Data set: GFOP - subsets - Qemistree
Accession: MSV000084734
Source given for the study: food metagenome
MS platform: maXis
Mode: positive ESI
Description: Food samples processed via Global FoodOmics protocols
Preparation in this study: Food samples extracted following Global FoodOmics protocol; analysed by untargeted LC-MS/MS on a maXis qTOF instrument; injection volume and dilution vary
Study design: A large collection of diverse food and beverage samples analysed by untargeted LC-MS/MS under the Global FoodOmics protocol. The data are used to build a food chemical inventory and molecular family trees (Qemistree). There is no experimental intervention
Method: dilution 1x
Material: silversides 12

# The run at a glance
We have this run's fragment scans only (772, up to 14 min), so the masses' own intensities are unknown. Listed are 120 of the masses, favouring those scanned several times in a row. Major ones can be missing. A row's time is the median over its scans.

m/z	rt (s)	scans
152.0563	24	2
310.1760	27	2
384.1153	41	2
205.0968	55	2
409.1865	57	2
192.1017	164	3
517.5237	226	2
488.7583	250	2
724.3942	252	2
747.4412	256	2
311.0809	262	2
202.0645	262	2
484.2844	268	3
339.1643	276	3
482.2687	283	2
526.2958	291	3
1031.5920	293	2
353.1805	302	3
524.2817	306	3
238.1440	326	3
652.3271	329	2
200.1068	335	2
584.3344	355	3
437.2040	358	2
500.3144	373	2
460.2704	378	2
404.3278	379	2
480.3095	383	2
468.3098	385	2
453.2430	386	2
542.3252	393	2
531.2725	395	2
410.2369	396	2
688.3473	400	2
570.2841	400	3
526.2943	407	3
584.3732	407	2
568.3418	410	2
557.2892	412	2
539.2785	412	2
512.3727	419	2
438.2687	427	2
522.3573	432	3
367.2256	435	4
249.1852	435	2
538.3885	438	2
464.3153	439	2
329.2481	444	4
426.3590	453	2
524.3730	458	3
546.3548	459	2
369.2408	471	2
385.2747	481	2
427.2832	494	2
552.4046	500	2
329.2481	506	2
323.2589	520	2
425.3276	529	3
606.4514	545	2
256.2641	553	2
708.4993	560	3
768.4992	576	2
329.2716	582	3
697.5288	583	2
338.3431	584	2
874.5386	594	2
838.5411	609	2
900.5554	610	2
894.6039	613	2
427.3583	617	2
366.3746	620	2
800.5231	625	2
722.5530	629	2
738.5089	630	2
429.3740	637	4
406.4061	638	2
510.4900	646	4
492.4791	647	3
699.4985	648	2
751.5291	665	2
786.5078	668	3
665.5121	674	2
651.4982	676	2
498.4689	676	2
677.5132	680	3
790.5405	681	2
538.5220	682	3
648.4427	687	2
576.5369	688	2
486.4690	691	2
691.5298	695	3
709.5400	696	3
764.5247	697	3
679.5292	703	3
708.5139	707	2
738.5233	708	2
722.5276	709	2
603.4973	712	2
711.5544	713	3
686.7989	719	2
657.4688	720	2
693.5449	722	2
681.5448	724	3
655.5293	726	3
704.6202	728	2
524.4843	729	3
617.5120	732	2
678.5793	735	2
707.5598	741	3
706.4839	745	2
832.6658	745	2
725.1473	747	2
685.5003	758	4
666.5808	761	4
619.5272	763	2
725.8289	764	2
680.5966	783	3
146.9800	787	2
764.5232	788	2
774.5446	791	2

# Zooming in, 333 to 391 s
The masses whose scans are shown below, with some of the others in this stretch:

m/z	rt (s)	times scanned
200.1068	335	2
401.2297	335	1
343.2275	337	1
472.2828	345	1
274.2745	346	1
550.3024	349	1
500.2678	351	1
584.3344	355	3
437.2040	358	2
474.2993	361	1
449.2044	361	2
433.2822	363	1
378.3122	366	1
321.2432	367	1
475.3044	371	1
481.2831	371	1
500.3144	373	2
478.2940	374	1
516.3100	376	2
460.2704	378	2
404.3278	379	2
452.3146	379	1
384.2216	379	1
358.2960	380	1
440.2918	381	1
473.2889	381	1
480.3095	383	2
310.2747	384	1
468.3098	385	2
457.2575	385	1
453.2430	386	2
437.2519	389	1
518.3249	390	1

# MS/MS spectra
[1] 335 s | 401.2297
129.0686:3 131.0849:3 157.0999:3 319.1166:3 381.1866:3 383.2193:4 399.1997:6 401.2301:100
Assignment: Ion formula probably C22H34NaO5+. Estimated probability 0.72.
Chance of each structure for C22H34O5 [M+Na]+: 17-F4-NeuroP, CCC=CCC(O)C=CC1C(O)CC(O)C1CC=CCC=CCCC(=O)O, p=13%; 14-epi-14-F4t-NeuroP, CCC=CCC=CCC(O)C=CC1C(O)CC(O)C1CC=CCCC(=O)O, p=7%; 7-F4t-NeuroP, CCC=CCC=CCC1C(O)CC(O)C1C=CC(O)CC=CCCC(=O)O, p=5%; 11-F4-NeuroP, CCC=CCC=CCC=CCC(O)C=CC1C(O)CC(O)C1CCC(=O)O, p=3%; none of these, p=72%
Peak formulas, by exact mass: 129.0686 C10H9+; 131.0849 C10H11+; 157.0999 C12H13+; 383.2193 C22H32NaO4+ loss of H2O; 401.2301 C22H34NaO5+ precursor

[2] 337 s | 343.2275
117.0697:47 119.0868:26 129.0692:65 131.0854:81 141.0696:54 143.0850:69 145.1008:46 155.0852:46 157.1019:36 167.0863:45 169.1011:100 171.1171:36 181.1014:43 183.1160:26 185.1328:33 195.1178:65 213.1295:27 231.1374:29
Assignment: Level 3: related to the [M+H]+ ion of Dydrogesterone, CC(=O)C1CCC2C3=CC=C4CC(=O)CCC4(C)C3CCC12C, with +CH2O (+30.0106 Da). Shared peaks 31, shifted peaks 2. So [M+H]+ of C22H30O3. The scaffold is a hypothesis.
Peak formulas, by exact mass: 117.0697 C9H9+; 129.0692 C10H9+; 131.0854 C10H11+; 141.0696 C11H9+; 143.0850 C11H11+; 145.1008 C11H13+; 155.0852 C12H11+; 157.1019 C12H13+; 167.0863 C13H11+; 169.1011 C13H13+; 171.1171 C13H15+; 181.1014 C14H13+; 183.1160 C14H15+; 185.1328 C14H17+; 195.1178 C15H15+

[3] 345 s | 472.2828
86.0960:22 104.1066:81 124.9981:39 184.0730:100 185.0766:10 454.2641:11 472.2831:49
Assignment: By mass alone: 104.1066 C5H14NO+, 86.0960 C5H12N+. Often a marker: 104.1066 (choline); isomers are possible.

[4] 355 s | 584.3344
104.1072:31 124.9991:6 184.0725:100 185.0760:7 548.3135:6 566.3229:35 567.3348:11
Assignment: Likely formula C30H50NO8P ([M+H]+, ion C30H51NO8P+). Estimated probability 0.95. Class: Glycerophospholipids.
Peak formulas, by exact mass: 104.1072 C5H14NO+; 124.9991 C2H6O4P+; 184.0725 C5H15NO4P+; 548.3135 C30H47NO6P+ loss of 2 H2O; 566.3229 C30H49NO7P+ loss of H2O; 567.3348 C30H50NO7P+•

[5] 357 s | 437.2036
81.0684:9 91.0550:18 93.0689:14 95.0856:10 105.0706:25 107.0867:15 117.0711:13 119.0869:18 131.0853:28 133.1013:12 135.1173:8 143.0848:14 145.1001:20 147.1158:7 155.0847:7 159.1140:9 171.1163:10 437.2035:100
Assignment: By mass alone: 171.1163 C13H15+, 155.0847 C12H11+, 143.0848 C11H11+, 135.1173 C10H15+, 133.1013 C10H13+, 131.0853 C10H11+, 105.0706 C8H9+, 95.0856 C7H11+, 91.0550 C7H7+. Often a marker: 91.0550 (benzyl or tropylium); isomers are possible.

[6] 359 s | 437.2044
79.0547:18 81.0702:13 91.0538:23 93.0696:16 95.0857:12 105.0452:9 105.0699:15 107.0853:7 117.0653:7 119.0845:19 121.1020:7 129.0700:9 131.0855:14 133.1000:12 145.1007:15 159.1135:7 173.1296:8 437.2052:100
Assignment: By mass alone: 145.1007 C11H13+, 131.0855 C10H11+, 129.0700 C10H9+, 121.1020 C9H13+, 117.0653 C4H9N2O2+, 107.0853 C8H11+, 105.0699 C8H9+, 95.0857 C7H11+, 93.0696 C7H9+, 91.0538 C7H7+, 81.0702 C6H9+, 79.0547 C6H7+. Often a marker: 91.0538 (benzyl or tropylium); isomers are possible. Candidate ion formulas, none certain: C20H29N4O7+, score 0.20.

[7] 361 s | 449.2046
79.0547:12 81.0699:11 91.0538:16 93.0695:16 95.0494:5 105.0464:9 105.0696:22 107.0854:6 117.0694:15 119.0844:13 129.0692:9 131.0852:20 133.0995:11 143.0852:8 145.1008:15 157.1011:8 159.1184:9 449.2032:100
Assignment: By mass alone: 157.1011 C12H13+, 145.1008 C11H13+, 143.0852 C11H11+, 131.0852 C10H11+, 129.0692 C10H9+, 117.0694 C9H9+, 107.0854 C8H11+, 105.0696 C8H9+, 93.0695 C7H9+, 91.0538 C7H7+, 81.0699 C6H9+, 79.0547 C6H7+. Often a marker: 91.0538 (benzyl or tropylium); isomers are possible. Candidate ion formulas, none certain: C27H27F2N2O2+, score 0.11.

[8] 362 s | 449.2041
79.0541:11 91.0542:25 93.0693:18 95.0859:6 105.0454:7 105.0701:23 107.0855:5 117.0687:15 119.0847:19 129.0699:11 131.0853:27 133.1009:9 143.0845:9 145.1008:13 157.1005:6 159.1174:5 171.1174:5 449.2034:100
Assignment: Candidate ion formulas, none certain: C20H33O11+, score 0.70; C21H29N4O7+, score 0.23. The first would be C20H32O11 as [M+H]+. Assuming C20H33O11+: assigned product ions: 171.1174 C13H15+, 159.1174 C12H15+, 157.1005 C12H13+, 145.1008 C11H13+, 143.0845 C11H11+, 133.1009 C10H13+, 131.0853 C10H11+, 129.0699 C10H9+, 119.0847 C9H11+, 117.0687 C9H9+, 107.0855 C8H11+, 105.0701 C8H9+, 95.0859 C7H11+, 93.0693 C7H9+, 91.0542 C7H7+, 79.0541 C6H7+.

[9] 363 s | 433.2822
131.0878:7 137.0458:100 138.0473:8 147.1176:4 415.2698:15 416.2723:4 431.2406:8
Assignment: Ion formula probably C23H37N4O4+. Estimated probability 0.61.
Peak formulas, by exact mass: 137.0458 C5H5N4O+; 147.1176 C11H15+; 415.2698 C23H35N4O3+ loss of H2O

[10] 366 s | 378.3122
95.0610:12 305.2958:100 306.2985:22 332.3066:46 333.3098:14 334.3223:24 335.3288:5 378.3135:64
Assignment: Likely formula C22H39N3O2 ([M+H]+, ion C22H40N3O2+). Estimated probability 0.97. Class: Carboxylic acids and derivatives.
Chance of each structure for C22H39N3O2 [M+H]+: CCCCCCCCCCCCCCCC1NC(C(=O)O)Cc2[nH]cnc21 (in silico), p=19%; none of these, p=81%
Peak formulas, by exact mass: 95.0610 C5H7N2+; 305.2958 C20H37N2+ loss of C2H3NO2; 332.3066 C21H38N3+ loss of CH2O2; 334.3223 C21H40N3+ loss of CO2; 378.3135 C22H40N3O2+ precursor

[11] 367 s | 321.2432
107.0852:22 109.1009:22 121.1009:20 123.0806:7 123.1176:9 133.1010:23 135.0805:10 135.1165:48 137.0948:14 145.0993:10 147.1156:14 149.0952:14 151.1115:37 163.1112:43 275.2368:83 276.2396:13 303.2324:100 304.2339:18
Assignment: Ion formula C20H33O3+; adduct and structure open. Estimated probability 1.00.
Peak formulas, by exact mass: 107.0852 C8H11+; 109.1009 C8H13+; 121.1009 C9H13+; 123.0806 C8H11O+; 123.1176 C9H15+; 133.1010 C10H13+; 135.0805 C9H11O+; 135.1165 C10H15+; 147.1156 C11H15+; 149.0952 C10H13O+; 151.1115 C10H15O+; 163.1112 C11H15O+; 275.2368 C19H31O+ loss of CH2O2; 303.2324 C20H31O2+ loss of H2O

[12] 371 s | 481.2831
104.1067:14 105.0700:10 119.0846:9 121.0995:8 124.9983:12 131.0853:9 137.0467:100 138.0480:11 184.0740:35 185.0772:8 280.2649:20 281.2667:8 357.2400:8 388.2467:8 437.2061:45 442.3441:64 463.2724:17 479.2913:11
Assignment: Mass differences fit H2O to 463.2724. By mass alone: 131.0853 C10H11+, 105.0700 C8H9+, 104.1067 C5H14NO+.

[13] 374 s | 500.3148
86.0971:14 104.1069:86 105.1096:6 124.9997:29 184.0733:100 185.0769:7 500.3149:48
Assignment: Ion formula C26H47NO6P+; adduct and structure open. Estimated probability 0.97. Class: Glycerophospholipids.
Peak formulas, by exact mass: 86.0971 C5H12N+; 104.1069 C5H14NO+; 124.9997 C2H6O4P+; 184.0733 C5H15NO4P+; 500.3149 C26H47NO6P+ precursor

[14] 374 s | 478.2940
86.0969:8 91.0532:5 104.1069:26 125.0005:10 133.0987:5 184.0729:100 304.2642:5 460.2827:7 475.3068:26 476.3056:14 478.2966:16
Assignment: [M+H]+ of LPC 15:2, C23H44NO7P (rule-based lipid annotation). Double-bond position and branching are not determined.
Peak formulas, by exact mass: 86.0969 C5H12N+; 91.0532 C7H7+; 104.1069 C5H14NO+; 125.0005 C2H6O4P+; 184.0729 C5H15NO4P+; 304.2642 C20H34NO+; 460.2827 C23H43NO6P+ loss of H2O; 478.2966 C23H45NO7P+ precursor

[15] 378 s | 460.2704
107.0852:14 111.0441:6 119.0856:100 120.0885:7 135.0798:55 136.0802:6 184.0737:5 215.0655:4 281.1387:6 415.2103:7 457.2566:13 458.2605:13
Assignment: By mass alone: 119.0856 C9H11+, 107.0852 C8H11+. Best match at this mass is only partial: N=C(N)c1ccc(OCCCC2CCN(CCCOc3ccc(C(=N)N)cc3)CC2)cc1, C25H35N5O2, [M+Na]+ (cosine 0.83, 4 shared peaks).

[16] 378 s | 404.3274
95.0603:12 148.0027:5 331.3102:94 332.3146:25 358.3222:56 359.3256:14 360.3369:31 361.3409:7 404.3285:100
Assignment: Likely formula C24H41N3O2 ([M+H]+, ion C24H42N3O2+). Estimated probability 0.97. Class: Carboxylic acids and derivatives.
Chance of each structure for C24H41N3O2 [M+H]+: CCCCCCCCC=CCCCCCCCC1NC(C(=O)O)Cc2[nH]cnc21 (in silico), p=20%; none of these, p=80%
Peak formulas, by exact mass: 95.0603 C5H7N2+; 331.3102 C22H39N2+ loss of C2H3NO2; 358.3222 C23H40N3+ loss of CH2O2; 360.3369 C23H42N3+ loss of CO2

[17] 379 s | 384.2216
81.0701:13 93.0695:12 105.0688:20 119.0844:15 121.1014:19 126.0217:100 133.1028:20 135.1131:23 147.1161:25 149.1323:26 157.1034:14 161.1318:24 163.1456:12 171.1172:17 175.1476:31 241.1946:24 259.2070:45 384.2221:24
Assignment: Tentatively the lipid FA 18:4 amide of taurine (C20H33NO4S, [M+H]+). Estimated probability 0.60.
Peak formulas, by exact mass: 81.0701 C6H9+; 93.0695 C7H9+; 105.0688 C8H9+; 119.0844 C9H11+; 121.1014 C9H13+; 126.0217 C2H8NO3S+; 147.1161 C11H15+; 149.1323 C11H17+; 157.1034 C9H17S+; 161.1318 C12H17+; 171.1172 C13H15+; 175.1476 C13H19+; 241.1946 C18H25+; 384.2221 C20H34NO4S+ precursor

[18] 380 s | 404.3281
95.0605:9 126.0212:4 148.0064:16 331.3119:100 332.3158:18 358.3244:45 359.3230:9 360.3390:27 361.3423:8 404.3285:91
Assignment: Mass differences fit CO2 to 360.3390. By mass alone: 95.0605 C5H7N2+.

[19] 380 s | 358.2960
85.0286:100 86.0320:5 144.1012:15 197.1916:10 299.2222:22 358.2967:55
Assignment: acylcarnitine; CAR 13:0; C20H39NO4; [M+H]+.
Peak formulas, by exact mass: 85.0286 C4H5O2+; 144.1012 C7H14NO2+; 299.2222 C17H31O4+ loss of C3H9N; 358.2967 C20H40NO4+ precursor

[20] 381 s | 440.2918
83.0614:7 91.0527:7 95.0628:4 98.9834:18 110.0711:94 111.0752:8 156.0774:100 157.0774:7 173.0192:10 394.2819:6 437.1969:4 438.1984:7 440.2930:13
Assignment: *NC(Cc1ncc[nH]1)C(=O)O with * = one 20:5 acyl chain, C26H37N3O3, [M+H]+ (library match). Double-bond position and branching are not determined.
Peak formulas, by exact mass: 110.0711 C5H8N3+; 156.0774 C6H10N3O2+; 440.2930 C26H38N3O3+ precursor

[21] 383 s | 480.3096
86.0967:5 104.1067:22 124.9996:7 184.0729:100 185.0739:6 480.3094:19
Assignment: LPC 15:1, C23H46NO7P, [M+H]+; lysophosphatidylcholine by its class-specific fragments.
Peak formulas, by exact mass: 86.0967 C5H12N+; 104.1067 C5H14NO+; 124.9996 C2H6O4P+; 184.0729 C5H15NO4P+; 480.3094 C23H47NO7P+ precursor

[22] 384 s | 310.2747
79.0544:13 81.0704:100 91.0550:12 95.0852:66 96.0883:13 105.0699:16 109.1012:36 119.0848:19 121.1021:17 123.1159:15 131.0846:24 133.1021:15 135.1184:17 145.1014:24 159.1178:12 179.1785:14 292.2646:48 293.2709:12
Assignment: Ion formula C19H36NO2+; adduct and structure open. Estimated probability 1.00.
Peak formulas, by exact mass: 79.0544 C6H7+; 81.0704 C6H9+; 91.0550 C7H7+; 95.0852 C7H11+; 105.0699 C8H9+; 109.1012 C8H13+; 119.0848 C9H11+; 121.1021 C9H13+; 123.1159 C9H15+; 131.0846 C10H11+; 133.1021 C10H13+; 145.1014 C11H13+; 179.1785 C13H23+; 292.2646 C19H34NO+ loss of H2O

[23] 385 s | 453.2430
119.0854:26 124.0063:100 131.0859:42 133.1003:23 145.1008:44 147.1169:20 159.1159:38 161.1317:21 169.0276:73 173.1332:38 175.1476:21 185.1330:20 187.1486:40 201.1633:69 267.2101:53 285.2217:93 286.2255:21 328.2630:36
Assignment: By mass alone: 173.1332 C13H17+, 161.1317 C12H17+, 147.1169 C11H15+, 145.1008 C11H13+, 131.0859 C10H11+, 119.0854 C9H11+. Candidate ion formulas, none certain: C23H37N2O5S+, score 0.48; C26H34ClN4O+, score 0.09.

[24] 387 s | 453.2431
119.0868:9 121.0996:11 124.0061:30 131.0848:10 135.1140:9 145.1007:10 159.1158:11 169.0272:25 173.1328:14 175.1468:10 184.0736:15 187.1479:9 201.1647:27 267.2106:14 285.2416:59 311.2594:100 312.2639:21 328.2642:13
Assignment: Candidate ion formulas, none certain: C23H37N2O5S+, score 0.66. Assuming C23H37N2O5S+: assigned product ions: 328.2642 C22H34NO+, 311.2594 C19H35O3+, 285.2416 C17H33O3+, 267.2106 C20H27+, 201.1647 C15H21+, 187.1479 C14H19+, 175.1468 C13H19+, 173.1328 C13H17+, 159.1158 C12H15+, 145.1007 C11H13+, 131.0848 C10H11+, 124.0061 C2H6NO3S+.

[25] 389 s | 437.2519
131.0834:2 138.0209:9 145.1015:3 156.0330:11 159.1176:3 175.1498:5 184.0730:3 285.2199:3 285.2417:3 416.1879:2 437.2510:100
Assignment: By mass alone: 159.1176 C12H15+, 145.1015 C11H13+.

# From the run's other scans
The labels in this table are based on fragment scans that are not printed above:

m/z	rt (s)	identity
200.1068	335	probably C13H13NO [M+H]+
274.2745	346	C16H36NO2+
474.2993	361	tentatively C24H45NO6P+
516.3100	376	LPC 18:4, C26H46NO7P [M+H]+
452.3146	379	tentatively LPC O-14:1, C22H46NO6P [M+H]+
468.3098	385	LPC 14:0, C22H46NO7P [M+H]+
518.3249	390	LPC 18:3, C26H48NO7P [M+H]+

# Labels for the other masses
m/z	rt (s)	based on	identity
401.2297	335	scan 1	tentatively C22H34NaO5+
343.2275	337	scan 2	probably C22H30O3 [M+H]+
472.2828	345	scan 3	no label
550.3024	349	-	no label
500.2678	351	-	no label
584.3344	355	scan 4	probably C30H50NO8P [M+H]+
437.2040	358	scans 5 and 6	no label
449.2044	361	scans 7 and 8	no label
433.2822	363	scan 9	tentatively C23H37N4O4+
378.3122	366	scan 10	probably C22H39N3O2 [M+H]+
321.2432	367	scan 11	C20H33O3+
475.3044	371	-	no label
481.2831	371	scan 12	no label
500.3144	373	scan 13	C26H47NO6P+
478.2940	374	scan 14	LPC 15:2, C23H44NO7P [M+H]+
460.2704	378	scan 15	no label
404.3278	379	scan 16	probably C24H41N3O2 [M+H]+
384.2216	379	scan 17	tentatively FA 18:4 amide of taurine, C20H33NO4S [M+H]+
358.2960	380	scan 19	CAR 13:0, C20H39NO4 [M+H]+
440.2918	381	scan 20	probably C26H37N3O3 [M+H]+
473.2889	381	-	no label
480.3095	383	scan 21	LPC 15:1, C23H46NO7P [M+H]+
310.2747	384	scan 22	C19H36NO2+
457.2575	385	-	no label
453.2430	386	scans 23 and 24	no label
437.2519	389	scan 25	no label